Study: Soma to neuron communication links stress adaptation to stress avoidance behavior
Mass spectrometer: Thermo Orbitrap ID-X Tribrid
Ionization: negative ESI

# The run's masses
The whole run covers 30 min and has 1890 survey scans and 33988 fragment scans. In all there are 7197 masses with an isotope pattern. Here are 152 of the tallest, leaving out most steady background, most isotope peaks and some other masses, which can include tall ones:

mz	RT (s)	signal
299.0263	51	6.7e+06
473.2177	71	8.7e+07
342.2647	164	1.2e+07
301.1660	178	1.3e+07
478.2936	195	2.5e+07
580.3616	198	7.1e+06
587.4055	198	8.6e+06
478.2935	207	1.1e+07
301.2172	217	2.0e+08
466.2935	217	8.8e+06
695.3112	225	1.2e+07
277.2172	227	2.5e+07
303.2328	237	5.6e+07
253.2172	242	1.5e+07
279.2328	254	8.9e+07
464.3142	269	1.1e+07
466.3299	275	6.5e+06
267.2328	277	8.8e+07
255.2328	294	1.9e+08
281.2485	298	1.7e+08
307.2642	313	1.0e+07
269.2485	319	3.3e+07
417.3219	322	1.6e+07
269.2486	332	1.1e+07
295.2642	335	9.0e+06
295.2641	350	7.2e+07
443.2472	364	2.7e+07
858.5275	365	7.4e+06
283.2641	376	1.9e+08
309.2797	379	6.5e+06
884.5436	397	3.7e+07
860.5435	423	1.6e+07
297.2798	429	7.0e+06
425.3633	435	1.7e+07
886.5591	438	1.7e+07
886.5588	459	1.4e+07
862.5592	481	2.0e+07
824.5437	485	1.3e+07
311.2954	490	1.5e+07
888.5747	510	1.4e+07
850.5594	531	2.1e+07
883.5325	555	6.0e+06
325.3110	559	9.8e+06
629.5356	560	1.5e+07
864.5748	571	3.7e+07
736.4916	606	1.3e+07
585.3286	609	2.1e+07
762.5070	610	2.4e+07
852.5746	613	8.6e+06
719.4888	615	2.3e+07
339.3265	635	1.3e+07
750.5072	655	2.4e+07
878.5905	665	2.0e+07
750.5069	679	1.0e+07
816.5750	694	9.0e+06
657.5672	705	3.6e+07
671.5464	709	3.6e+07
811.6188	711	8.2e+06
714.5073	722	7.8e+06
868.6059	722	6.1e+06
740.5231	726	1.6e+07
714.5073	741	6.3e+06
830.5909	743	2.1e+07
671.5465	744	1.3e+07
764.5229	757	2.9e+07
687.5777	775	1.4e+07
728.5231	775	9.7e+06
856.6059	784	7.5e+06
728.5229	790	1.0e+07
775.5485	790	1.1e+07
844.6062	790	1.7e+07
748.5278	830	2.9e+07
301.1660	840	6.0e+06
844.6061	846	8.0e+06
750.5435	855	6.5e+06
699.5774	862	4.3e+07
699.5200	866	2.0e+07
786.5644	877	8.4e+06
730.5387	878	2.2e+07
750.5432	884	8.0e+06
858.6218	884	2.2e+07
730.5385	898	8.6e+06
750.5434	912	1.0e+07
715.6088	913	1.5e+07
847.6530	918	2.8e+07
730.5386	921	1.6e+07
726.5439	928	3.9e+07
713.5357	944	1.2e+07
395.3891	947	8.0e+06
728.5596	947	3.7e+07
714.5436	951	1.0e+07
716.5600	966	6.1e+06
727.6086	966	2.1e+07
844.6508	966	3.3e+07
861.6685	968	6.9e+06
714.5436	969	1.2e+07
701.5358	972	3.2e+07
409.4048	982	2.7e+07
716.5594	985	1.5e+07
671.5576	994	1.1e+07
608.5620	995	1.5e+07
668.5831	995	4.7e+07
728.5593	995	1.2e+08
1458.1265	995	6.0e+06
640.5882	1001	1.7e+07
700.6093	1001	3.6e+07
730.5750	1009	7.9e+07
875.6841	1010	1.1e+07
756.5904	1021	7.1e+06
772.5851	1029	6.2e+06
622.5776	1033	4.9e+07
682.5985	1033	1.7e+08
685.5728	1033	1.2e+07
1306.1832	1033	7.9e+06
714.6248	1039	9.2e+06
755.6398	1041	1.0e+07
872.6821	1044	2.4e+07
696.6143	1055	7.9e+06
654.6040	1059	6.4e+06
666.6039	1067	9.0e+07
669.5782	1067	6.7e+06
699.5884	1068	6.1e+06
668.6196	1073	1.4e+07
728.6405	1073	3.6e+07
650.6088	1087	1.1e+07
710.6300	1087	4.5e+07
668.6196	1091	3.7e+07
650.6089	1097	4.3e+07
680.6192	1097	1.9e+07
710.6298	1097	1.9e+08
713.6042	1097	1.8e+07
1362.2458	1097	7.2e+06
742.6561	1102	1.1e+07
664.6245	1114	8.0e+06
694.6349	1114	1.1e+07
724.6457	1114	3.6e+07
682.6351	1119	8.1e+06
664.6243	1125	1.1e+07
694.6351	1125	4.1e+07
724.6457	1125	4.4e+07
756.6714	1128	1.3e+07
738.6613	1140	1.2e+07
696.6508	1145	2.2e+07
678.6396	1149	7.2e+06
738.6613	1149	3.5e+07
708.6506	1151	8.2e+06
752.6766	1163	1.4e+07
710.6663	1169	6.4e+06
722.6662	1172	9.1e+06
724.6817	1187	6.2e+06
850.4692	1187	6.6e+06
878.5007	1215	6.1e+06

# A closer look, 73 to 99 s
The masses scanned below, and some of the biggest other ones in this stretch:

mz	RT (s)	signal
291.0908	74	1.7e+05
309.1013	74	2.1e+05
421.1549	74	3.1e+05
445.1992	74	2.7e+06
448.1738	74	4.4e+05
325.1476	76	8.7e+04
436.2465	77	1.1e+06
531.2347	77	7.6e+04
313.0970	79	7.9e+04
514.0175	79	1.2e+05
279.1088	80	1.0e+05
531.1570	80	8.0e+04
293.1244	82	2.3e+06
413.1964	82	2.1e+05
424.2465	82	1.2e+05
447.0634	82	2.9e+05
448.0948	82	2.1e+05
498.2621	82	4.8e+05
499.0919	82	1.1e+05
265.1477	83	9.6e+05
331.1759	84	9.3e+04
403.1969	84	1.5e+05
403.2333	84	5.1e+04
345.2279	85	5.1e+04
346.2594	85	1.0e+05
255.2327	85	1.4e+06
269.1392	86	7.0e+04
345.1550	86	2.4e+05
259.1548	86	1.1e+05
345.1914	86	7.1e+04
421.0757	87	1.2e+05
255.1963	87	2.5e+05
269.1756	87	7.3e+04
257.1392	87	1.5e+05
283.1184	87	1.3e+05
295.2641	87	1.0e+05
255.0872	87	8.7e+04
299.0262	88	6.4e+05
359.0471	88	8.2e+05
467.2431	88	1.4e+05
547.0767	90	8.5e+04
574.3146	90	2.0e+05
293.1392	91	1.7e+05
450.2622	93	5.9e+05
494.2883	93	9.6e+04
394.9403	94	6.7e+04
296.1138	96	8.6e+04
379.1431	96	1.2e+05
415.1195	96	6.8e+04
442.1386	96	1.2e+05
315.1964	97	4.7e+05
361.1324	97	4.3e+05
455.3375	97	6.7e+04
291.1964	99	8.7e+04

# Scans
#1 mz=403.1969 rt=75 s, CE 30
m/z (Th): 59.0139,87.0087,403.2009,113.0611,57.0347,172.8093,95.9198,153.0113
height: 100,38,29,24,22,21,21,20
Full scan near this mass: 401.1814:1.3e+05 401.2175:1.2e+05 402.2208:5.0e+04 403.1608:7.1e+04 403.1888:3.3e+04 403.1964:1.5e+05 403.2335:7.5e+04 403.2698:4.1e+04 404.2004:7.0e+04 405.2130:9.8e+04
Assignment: No formula scored well. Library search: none. The spectrum may be mixed.

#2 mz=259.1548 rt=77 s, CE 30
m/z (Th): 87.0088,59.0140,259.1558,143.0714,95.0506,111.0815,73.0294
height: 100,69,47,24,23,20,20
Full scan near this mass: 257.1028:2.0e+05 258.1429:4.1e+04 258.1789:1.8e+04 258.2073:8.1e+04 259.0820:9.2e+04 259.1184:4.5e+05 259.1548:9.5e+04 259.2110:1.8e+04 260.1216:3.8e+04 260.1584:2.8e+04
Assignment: Ion formula C13H23O5-; adduct and structure open. Confidence 0.99.
Peaks: m/z 59.0140 C2H3O2-; m/z 73.0294 C3H5O2-; m/z 87.0088 C3H3O3-; m/z 95.0506 C6H7O-; m/z 111.0815 C7H11O-; m/z 143.0714 C7H11O3-; m/z 259.1558 C13H23O5- (precursor)

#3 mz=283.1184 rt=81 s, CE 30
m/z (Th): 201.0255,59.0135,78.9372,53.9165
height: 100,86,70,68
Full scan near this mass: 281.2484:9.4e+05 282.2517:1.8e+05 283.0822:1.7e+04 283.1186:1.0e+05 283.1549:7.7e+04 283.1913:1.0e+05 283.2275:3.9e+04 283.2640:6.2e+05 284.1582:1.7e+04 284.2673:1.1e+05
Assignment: Tentative composition C14H19O6-. The spectrum may be mixed.

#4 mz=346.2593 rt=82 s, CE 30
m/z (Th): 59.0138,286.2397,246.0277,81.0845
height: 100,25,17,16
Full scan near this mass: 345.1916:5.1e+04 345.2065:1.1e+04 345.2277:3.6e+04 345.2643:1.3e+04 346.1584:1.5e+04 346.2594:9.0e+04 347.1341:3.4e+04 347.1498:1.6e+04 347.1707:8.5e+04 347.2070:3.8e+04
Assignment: Ion formula C18H36NO5-; adduct and structure open. Confidence 1.00.
Peaks: m/z 59.0138 C2H3O2-; m/z 286.2397 C16H32NO3-

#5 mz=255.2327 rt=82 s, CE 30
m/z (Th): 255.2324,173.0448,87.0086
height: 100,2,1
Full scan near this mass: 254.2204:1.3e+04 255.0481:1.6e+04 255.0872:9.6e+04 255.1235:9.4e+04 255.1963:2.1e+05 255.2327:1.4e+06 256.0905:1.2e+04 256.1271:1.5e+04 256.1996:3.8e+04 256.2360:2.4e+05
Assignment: Tentative composition C16H31O2-. This scan alone may not settle the call.

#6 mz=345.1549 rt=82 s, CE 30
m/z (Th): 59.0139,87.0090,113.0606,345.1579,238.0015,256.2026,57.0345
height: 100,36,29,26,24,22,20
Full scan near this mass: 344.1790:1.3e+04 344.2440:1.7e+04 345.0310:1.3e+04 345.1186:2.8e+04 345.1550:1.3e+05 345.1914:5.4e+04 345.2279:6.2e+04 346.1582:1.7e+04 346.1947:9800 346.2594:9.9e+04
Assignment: Ion formula C16H25O8-; adduct and structure open. Confidence 0.97.
Peaks: m/z 57.0345 C3H5O-; m/z 59.0139 C2H3O2-; m/z 87.0090 C3H3O3-; m/z 113.0606 C6H9O2-; m/z 345.1579 C16H25O8- (precursor)

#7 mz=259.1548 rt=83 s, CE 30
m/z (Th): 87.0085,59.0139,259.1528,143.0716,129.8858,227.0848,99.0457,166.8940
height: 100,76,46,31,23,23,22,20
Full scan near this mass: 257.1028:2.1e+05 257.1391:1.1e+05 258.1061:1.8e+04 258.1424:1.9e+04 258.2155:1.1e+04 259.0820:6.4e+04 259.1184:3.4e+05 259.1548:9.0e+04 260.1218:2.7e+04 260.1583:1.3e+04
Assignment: Ion formula C13H23O5-; adduct and structure open. Confidence 1.00.
Peaks: m/z 59.0139 C2H3O2-; m/z 87.0085 C3H3O3-; m/z 99.0457 C5H7O2-; m/z 143.0716 C7H11O3-; m/z 259.1528 C13H23O5- (precursor)

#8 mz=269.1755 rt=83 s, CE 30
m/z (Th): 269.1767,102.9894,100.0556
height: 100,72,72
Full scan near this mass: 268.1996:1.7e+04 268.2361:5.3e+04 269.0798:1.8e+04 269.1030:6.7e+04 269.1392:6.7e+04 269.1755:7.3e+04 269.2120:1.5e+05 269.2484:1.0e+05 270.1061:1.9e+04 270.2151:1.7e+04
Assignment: Ion formula C15H25O4-; adduct and structure open. This scan alone may not settle the call. The spectrum may be mixed.

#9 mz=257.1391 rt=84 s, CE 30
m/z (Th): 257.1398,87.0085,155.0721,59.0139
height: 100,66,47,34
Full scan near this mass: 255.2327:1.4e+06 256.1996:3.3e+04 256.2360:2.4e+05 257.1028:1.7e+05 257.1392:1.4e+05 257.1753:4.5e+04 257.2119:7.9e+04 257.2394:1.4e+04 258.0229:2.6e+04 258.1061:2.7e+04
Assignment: Ion formula C13H21O5-; adduct and structure open. Confidence 0.99.
Peaks: m/z 59.0139 C2H3O2-; m/z 87.0085 C3H3O3-; m/z 155.0721 C8H11O3-; m/z 257.1398 C13H21O5- (precursor)

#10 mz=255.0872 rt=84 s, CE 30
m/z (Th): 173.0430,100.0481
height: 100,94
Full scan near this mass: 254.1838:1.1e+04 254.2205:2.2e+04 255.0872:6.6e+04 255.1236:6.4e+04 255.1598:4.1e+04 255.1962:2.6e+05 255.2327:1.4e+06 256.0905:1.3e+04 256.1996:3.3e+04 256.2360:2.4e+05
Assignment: Ion formula C12H15O6-; adduct and structure open. This scan alone may not settle the call. The spectrum may be mixed.

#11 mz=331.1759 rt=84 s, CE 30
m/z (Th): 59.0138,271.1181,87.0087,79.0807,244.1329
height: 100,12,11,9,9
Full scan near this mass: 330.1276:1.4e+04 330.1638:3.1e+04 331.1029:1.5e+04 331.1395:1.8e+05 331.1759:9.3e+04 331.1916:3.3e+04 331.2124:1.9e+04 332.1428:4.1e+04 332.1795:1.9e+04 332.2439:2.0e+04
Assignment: Ion formula C16H27O7-; adduct and structure open. Confidence 0.98.
Peaks: m/z 59.0138 C2H3O2-; m/z 87.0087 C3H3O3-; m/z 271.1181 C13H19O6-

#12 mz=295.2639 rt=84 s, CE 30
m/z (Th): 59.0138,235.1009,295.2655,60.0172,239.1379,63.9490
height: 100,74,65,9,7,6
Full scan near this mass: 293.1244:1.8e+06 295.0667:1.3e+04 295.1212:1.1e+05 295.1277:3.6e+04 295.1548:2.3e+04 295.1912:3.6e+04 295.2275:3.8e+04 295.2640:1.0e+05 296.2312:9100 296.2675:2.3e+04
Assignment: Tentative composition C19H35O2-. This scan alone may not settle the call. Confidence 0.78. The spectrum may be mixed.
Peaks: m/z 59.0138 C2H3O2-; m/z 295.2655 C19H35O2- (precursor)

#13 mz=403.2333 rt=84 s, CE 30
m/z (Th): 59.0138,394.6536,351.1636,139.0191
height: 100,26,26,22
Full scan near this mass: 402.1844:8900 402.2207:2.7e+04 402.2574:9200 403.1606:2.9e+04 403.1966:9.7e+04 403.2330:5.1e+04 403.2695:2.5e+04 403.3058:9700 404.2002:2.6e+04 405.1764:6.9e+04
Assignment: Ion formula C20H35O8-; adduct and structure open. Confidence 0.93.
Peaks: m/z 59.0138 C2H3O2-

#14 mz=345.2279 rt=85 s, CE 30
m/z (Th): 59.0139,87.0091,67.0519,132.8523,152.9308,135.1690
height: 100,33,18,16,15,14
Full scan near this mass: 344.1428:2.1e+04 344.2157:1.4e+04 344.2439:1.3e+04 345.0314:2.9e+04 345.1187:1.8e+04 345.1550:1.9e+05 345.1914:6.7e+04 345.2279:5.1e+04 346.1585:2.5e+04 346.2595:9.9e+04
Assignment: Ion formula C18H33O6-; adduct and structure open. Confidence 0.92.
Peaks: m/z 59.0139 C2H3O2-; m/z 87.0091 C3H3O3-

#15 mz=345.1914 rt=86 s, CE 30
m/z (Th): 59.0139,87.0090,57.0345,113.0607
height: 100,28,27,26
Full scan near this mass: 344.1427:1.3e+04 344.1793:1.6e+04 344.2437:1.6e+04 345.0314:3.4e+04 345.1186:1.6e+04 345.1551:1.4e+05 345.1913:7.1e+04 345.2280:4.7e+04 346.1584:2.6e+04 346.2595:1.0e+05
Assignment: Ion formula C17H29O7-; adduct and structure open. Confidence 0.98.
Peaks: m/z 57.0345 C3H5O-; m/z 59.0139 C2H3O2-; m/z 87.0090 C3H3O3-; m/z 113.0607 C6H9O2-

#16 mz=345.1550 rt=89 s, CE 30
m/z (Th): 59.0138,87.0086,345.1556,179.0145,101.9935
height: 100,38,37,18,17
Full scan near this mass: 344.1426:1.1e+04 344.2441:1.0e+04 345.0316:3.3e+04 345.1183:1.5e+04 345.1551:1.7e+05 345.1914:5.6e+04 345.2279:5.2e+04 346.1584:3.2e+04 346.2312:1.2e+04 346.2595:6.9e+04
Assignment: Ion formula C16H25O8-; adduct and structure open. Confidence 0.91.
Peaks: m/z 59.0138 C2H3O2-; m/z 87.0086 C3H3O3-; m/z 345.1556 C16H25O8- (precursor)

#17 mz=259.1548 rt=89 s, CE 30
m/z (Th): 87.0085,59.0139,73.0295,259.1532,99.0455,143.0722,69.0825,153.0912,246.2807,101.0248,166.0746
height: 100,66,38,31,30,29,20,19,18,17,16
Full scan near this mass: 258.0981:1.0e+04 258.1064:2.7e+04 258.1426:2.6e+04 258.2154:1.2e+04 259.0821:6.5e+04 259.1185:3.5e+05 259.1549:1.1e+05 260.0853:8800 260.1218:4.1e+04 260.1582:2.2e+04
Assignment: Ion formula C13H23O5-; adduct and structure open. Confidence 1.00.
Peaks: m/z 59.0139 C2H3O2-; m/z 73.0295 C3H5O2-; m/z 87.0085 C3H3O3-; m/z 99.0455 C5H7O2-; m/z 101.0248 C4H5O3-; m/z 143.0722 C7H11O3-; m/z 153.0912 C9H13O2-; m/z 259.1532 C13H23O5- (precursor)

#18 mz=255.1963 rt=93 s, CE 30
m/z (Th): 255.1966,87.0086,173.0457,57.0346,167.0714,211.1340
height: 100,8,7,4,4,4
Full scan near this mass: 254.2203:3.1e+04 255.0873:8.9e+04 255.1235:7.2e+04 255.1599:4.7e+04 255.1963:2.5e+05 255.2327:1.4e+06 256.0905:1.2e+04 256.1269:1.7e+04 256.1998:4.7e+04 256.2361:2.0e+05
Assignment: Ion formula C15H27O3-; adduct and structure open. Confidence 0.96.
Peaks: m/z 57.0346 C3H5O-; m/z 87.0086 C3H3O3-; m/z 211.1340 C12H19O3-; m/z 255.1966 C15H27O3- (precursor)

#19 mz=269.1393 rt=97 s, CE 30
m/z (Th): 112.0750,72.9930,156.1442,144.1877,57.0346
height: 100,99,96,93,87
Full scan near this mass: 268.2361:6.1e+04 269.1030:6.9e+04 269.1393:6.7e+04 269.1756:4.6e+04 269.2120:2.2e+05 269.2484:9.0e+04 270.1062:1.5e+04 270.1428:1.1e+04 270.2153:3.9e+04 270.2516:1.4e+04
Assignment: Tentative composition C14H21O5-. This scan alone may not settle the call. The spectrum may be mixed.

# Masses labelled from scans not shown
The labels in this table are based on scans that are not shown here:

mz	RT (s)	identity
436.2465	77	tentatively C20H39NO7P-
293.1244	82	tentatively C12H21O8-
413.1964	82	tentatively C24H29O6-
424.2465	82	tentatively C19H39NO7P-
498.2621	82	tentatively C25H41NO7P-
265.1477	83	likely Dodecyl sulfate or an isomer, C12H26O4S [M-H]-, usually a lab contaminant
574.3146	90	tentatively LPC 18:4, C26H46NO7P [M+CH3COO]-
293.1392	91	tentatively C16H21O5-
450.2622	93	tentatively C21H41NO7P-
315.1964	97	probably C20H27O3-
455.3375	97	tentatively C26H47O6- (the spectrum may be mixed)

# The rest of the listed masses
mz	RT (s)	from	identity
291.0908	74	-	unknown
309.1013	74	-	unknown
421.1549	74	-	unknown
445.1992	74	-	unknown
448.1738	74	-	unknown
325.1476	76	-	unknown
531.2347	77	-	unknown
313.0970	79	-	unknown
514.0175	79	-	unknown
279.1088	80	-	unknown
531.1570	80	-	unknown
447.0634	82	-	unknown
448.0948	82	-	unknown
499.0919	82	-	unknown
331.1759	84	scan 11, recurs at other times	C16H27O7- (perhaps background, or a peak's tail)
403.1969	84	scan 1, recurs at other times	unknown (perhaps background, or a peak's tail)
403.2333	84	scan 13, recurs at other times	C20H35O8- (perhaps background, or a peak's tail)
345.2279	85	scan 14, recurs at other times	C18H33O6- (perhaps background, or a peak's tail)
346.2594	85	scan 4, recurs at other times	C18H36NO5- (perhaps background, or a peak's tail)
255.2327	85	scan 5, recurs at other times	tentatively C16H31O2- (perhaps background, or a peak's tail)
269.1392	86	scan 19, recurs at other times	tentatively C14H21O5- (the spectrum may be mixed) (perhaps background, or a peak's tail)
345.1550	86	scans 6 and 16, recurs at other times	C16H25O8- (perhaps background, or a peak's tail)
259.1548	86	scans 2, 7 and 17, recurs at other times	C13H23O5- (perhaps background, or a peak's tail)
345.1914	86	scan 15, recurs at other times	C17H29O7- (perhaps background, or a peak's tail)
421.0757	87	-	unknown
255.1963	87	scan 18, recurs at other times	C15H27O3- (perhaps background, or a peak's tail)
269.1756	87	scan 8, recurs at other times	probably C15H25O4- (the spectrum may be mixed) (perhaps background, or a peak's tail)
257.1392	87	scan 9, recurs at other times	C13H21O5- (perhaps background, or a peak's tail)
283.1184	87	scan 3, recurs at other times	tentatively C14H19O6- (the spectrum may be mixed) (perhaps background, or a peak's tail)
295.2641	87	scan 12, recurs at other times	tentatively C19H35O2- (the spectrum may be mixed) (perhaps background, or a peak's tail)
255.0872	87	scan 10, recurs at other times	probably C12H15O6- (the spectrum may be mixed) (perhaps background, or a peak's tail)
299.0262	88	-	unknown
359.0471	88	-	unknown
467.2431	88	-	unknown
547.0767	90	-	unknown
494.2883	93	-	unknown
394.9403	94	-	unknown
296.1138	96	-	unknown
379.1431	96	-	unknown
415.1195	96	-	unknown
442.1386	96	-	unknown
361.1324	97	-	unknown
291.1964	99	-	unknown